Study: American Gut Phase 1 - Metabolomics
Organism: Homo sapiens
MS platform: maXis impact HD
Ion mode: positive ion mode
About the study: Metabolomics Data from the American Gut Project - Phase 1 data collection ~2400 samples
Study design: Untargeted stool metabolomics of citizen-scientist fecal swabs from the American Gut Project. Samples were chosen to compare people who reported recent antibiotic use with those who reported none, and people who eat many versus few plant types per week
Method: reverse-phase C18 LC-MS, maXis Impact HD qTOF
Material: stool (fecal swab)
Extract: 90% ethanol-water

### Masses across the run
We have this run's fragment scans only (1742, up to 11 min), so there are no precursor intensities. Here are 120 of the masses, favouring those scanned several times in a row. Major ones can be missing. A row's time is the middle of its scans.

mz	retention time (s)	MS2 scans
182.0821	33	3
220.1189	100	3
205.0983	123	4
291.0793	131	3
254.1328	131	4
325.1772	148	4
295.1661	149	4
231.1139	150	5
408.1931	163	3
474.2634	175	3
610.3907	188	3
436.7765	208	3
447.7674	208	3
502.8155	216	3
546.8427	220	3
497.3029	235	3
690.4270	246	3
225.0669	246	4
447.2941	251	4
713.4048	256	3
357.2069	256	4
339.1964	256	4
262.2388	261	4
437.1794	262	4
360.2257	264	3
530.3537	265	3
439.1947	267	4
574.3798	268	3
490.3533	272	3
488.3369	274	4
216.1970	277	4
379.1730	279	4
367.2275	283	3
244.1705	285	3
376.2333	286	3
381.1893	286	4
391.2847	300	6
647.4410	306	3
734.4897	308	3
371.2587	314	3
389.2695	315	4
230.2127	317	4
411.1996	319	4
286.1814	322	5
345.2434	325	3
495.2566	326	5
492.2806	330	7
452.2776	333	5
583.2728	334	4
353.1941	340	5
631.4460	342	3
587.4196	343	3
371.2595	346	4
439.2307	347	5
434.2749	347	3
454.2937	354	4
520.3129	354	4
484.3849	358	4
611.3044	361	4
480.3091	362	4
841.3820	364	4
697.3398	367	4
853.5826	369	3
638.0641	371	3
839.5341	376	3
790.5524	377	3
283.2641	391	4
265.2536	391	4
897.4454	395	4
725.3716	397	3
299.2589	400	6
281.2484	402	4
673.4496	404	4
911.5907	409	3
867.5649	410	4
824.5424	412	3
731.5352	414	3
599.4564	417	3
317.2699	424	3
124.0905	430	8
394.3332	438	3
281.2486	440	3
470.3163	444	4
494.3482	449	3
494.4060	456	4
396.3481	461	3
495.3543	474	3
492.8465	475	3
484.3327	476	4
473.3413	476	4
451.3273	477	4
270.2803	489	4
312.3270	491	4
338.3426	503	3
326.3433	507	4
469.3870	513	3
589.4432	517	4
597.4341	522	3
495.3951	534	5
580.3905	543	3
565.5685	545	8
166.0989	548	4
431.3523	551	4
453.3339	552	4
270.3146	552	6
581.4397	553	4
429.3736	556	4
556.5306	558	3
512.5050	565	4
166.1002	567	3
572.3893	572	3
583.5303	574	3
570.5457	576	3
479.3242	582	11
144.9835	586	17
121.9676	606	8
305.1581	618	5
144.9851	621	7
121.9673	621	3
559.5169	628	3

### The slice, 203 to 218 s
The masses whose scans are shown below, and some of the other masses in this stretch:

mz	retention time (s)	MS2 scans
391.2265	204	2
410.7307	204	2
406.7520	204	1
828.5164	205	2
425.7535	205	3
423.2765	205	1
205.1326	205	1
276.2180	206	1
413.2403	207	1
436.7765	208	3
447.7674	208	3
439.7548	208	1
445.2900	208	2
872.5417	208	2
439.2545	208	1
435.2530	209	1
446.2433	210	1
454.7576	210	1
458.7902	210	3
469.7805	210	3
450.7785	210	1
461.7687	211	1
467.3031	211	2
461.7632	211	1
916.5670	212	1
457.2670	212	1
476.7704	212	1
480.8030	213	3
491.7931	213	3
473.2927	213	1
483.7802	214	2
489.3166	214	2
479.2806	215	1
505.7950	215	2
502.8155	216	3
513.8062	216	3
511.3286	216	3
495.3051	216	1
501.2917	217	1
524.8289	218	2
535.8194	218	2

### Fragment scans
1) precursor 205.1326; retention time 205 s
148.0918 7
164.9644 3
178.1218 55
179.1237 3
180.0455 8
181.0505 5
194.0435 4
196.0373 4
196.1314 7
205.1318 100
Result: Best ion formula, uncertain: C10H18N2NaO+. A better scan would help confirm this. Estimated probability 0.89.
Peak formulas, by exact mass:
- 205.1318: C10H18N2NaO+ precursor
- 178.1218: C9H17NNaO+

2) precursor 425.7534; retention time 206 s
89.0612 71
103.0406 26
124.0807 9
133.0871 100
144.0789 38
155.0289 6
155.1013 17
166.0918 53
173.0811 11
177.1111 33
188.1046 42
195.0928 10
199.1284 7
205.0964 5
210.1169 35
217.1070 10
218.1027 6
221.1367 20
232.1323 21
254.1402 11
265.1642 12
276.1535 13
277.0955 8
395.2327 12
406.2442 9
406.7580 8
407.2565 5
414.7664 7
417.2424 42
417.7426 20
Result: Fragments with one fitting formula: 103.0406 C4H7O3+, 89.0612 C4H9O2+. No confident formula. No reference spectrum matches.

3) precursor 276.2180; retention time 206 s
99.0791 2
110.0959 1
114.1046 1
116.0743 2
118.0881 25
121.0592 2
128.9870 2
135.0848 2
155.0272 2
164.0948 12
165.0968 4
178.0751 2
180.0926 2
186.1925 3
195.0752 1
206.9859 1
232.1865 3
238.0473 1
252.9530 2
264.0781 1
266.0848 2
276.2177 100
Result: Likely formula C14H29NO4 ([M+H]+, ion C14H30NO4+). A better scan would help confirm this. Estimated probability 0.70.
Peak formulas, by exact mass:
- 276.2177: C14H30NO4+ precursor
- 118.0881: C5H12NO2+

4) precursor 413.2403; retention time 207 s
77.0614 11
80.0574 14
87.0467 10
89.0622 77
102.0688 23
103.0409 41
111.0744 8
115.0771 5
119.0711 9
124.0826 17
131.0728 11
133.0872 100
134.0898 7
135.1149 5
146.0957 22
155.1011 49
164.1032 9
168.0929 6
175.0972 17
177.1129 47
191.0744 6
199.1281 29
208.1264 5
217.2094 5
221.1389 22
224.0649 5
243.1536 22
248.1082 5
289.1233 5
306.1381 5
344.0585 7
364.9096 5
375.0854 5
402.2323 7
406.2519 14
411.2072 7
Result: Likely magnesium adduct ion: MgC15H39N3O6S+. Estimated probability 0.61.

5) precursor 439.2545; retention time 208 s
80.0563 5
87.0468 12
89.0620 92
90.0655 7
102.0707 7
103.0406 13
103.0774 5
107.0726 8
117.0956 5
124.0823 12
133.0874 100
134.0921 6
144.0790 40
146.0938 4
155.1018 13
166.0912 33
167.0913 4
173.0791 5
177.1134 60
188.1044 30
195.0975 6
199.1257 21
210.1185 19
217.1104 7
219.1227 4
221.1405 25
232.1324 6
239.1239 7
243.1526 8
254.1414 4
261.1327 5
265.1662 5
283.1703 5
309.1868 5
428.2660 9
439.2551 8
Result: Fragments with one fitting formula: 103.0406 C4H7O3+. No confident formula. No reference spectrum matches.

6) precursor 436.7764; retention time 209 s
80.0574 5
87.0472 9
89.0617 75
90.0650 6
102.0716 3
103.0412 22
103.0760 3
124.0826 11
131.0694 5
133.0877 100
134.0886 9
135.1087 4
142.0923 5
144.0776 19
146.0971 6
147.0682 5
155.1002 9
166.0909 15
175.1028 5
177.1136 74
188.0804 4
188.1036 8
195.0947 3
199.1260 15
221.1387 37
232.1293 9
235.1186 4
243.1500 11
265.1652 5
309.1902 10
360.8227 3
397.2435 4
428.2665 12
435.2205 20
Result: Fragments with one fitting formula: 146.0971 C10H12N+, 144.0776 C5H10N3O2+. No confident formula. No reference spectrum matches.

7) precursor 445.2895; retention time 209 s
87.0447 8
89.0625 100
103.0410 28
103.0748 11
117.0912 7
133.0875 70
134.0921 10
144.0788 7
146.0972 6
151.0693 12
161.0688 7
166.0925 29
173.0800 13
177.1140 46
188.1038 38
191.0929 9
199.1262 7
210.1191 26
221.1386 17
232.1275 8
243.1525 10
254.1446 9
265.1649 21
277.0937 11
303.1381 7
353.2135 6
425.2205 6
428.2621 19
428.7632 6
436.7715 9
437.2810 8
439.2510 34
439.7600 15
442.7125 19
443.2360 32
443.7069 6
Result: Fragments with one fitting formula: 146.0972 C10H12N+, 87.0447 C4H7O2+. No confident formula. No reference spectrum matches.

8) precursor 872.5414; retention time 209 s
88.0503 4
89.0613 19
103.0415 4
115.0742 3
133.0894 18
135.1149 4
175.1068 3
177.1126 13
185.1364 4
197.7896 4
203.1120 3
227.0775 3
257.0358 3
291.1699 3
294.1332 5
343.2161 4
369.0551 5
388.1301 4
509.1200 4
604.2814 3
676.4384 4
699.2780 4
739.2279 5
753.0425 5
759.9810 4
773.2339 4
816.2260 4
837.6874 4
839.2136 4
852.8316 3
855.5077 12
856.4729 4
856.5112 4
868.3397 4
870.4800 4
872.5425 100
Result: Best ion formula, uncertain: C38H82NO20+. A better scan would help confirm this.

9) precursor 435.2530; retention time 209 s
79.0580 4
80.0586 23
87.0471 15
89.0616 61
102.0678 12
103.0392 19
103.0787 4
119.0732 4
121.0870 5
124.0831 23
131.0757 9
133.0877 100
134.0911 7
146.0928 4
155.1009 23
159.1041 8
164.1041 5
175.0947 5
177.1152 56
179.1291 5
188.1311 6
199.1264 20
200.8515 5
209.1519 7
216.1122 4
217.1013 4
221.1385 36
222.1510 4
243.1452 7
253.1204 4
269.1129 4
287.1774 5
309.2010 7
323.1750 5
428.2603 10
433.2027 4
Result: Fragments with one fitting formula: 103.0392 C4H7O3+. No confident formula. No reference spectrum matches.

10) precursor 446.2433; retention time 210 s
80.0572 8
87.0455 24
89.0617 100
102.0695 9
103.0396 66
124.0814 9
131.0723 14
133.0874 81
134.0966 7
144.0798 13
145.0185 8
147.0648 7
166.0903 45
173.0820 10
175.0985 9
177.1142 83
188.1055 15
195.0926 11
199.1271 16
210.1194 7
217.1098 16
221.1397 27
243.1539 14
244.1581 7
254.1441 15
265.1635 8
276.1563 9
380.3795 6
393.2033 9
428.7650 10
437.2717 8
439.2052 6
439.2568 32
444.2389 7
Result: Likely magnesium adduct ion: MgC14H38N4O10+. Estimated probability 0.69.

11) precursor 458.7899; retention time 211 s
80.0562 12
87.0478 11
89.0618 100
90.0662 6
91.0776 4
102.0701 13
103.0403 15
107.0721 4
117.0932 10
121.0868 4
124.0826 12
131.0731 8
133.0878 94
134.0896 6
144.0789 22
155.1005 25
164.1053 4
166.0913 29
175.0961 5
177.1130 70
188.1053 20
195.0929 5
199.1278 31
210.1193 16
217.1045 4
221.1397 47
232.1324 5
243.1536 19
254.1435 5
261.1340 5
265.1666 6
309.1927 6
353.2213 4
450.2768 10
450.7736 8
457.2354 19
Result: Fragments with one fitting formula: 103.0403 C4H7O3+. No confident formula. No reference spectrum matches.

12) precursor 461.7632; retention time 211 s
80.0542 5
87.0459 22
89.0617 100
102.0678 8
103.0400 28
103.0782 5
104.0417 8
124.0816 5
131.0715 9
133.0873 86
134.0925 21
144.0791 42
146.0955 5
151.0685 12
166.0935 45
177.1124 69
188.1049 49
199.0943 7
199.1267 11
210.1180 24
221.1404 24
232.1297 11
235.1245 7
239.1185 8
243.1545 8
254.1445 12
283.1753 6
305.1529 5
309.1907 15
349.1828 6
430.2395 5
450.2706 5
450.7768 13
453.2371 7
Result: Fragments with one fitting formula: 131.0715 C6H11O3+, 103.0400 C4H7O3+. No confident formula. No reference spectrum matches.

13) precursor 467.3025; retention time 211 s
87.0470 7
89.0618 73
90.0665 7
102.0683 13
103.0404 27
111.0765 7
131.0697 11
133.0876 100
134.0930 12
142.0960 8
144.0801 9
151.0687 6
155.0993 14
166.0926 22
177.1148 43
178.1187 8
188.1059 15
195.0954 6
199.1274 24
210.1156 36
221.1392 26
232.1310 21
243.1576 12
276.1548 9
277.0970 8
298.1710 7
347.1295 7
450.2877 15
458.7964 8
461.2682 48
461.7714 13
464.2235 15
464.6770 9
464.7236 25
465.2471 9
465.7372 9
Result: Best ion formula, uncertain: C26H43O7+. A better scan would help confirm this. Much of the strong signal is not assigned to this ion.

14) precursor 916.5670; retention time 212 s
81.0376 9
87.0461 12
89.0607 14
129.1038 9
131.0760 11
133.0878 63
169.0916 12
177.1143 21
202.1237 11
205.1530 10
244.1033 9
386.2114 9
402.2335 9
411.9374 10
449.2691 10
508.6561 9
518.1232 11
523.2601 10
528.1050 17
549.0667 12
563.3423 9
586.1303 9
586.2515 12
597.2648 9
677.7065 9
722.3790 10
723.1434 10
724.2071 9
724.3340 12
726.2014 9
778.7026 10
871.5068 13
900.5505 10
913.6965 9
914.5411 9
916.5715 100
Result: [M+NH4]+ of C40H82O21, probably OCCOCCOCCOCCOCCOCCOCCOCCOCCOCCOCCOCCOCCOCCOCCOCCOCCOCCOCCOCCO.

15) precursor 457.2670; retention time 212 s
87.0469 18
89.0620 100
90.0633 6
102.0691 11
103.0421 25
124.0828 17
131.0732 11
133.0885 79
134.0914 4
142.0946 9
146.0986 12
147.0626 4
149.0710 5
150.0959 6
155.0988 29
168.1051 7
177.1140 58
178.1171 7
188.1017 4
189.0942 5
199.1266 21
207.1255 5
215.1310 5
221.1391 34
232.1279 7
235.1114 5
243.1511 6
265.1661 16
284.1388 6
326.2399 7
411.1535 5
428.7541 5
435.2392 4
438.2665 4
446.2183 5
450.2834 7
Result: Best ion formula, uncertain: C20H41O11+. A better scan would help confirm this. Much of the strong signal is not assigned to this ion.

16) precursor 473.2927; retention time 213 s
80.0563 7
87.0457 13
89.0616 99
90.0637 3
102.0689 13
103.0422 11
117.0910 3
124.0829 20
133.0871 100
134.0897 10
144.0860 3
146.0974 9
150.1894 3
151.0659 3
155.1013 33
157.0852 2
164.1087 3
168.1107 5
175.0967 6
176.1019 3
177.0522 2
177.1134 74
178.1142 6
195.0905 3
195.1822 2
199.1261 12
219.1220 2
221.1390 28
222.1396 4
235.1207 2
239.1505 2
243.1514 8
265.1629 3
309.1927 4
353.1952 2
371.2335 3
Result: Fragments with one fitting formula: 146.0974 C10H12N+. No confident formula. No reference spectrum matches.

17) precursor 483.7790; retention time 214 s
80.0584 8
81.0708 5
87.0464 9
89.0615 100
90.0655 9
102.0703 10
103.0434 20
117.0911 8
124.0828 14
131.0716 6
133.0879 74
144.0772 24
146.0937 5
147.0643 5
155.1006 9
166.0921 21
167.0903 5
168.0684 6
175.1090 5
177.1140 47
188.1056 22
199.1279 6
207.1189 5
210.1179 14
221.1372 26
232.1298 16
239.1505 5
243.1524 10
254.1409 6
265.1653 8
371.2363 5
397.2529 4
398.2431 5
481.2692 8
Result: Fragments with one fitting formula: 144.0772 C5H10N3O2+, 131.0716 C6H11O3+. No confident formula. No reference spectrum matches.

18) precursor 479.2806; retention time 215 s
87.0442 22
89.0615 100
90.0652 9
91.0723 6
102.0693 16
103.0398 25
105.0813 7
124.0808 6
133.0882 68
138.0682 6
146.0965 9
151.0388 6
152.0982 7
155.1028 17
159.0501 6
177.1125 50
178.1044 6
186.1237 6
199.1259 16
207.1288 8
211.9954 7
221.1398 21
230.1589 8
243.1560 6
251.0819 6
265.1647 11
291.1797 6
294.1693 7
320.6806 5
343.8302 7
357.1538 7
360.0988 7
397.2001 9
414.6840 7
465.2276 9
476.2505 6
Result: Fragments with one fitting formula: 103.0398 C4H7O3+, 87.0442 C4H7O2+. No confident formula. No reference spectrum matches.

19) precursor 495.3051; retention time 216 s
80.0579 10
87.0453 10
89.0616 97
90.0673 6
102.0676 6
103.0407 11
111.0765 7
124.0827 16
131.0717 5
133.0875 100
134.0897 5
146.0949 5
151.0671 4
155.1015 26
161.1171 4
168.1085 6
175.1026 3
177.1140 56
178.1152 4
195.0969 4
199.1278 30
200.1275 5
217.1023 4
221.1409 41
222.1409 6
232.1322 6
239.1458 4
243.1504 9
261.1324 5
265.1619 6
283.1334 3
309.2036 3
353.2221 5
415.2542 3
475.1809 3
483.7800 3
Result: Fragments with one fitting formula: 131.0717 C6H11O3+, 103.0407 C4H7O3+, 87.0453 C4H7O2+. No confident formula. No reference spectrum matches.

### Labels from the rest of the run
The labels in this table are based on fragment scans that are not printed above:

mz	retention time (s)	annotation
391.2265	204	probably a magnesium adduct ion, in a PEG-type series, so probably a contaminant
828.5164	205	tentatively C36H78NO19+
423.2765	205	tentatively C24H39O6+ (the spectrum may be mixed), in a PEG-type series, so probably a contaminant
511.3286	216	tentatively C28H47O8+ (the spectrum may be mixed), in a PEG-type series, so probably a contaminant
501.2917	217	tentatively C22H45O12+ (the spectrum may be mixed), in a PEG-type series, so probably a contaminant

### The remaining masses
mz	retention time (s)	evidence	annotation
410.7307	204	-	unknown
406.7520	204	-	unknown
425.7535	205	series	probably a PEG-type polymer or detergent, one of a series with steps of C2H4O
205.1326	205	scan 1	tentatively C10H18N2NaO+
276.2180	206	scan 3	probably C14H29NO4 [M+H]+
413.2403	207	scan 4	probably a magnesium adduct ion, in a PEG-type series, so probably a contaminant
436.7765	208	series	probably a PEG-type polymer or detergent, one of a series with steps of C2H4O
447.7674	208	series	probably a PEG-type polymer or detergent, one of a series with steps of C2H4O
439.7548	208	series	probably a PEG-type polymer or detergent, one of a series with steps of C2H4O
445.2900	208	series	probably a PEG-type polymer or detergent, one of a series with steps of C2H4O
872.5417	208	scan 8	tentatively C38H82NO20+
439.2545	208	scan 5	unknown
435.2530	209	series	probably a PEG-type polymer or detergent, one of a series with steps of C2H4O
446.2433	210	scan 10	probably a magnesium adduct ion
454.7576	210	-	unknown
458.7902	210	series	probably a PEG-type polymer or detergent, one of a series with steps of C2H4O
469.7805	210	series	probably a PEG-type polymer or detergent, one of a series with steps of C2H4O
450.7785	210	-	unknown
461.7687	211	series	probably a PEG-type polymer or detergent, one of a series with steps of C2H4O
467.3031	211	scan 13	tentatively C26H43O7+ (the spectrum may be mixed), in a PEG-type series, so probably a contaminant
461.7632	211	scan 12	unknown
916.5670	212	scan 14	likely OCCOCCOCCOCCOCCOCCOCCOCCOCCOCCOCCOCCOCCOCCOCCOCCOCCOCCOCCOCCO, C40H82O21 [M+NH4]+, usually a lab contaminant
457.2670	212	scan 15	tentatively C20H41O11+ (the spectrum may be mixed), in a PEG-type series, so probably a contaminant
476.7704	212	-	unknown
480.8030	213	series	probably a PEG-type polymer or detergent, one of a series with steps of C2H4O
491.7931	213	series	probably a PEG-type polymer or detergent, one of a series with steps of C2H4O
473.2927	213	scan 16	unknown
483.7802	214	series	probably a PEG-type polymer or detergent, one of a series with steps of C2H4O
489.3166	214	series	probably a PEG-type polymer or detergent, one of a series with steps of C2H4O
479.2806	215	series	probably a PEG-type polymer or detergent, one of a series with steps of C2H4O
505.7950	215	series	probably a PEG-type polymer or detergent, one of a series with steps of C2H4O
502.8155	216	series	probably a PEG-type polymer or detergent, one of a series with steps of C2H4O
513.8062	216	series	probably a PEG-type polymer or detergent, one of a series with steps of C2H4O
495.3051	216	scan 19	unknown
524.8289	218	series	probably a PEG-type polymer or detergent, one of a series with steps of C2H4O
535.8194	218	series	probably a PEG-type polymer or detergent, one of a series with steps of C2H4O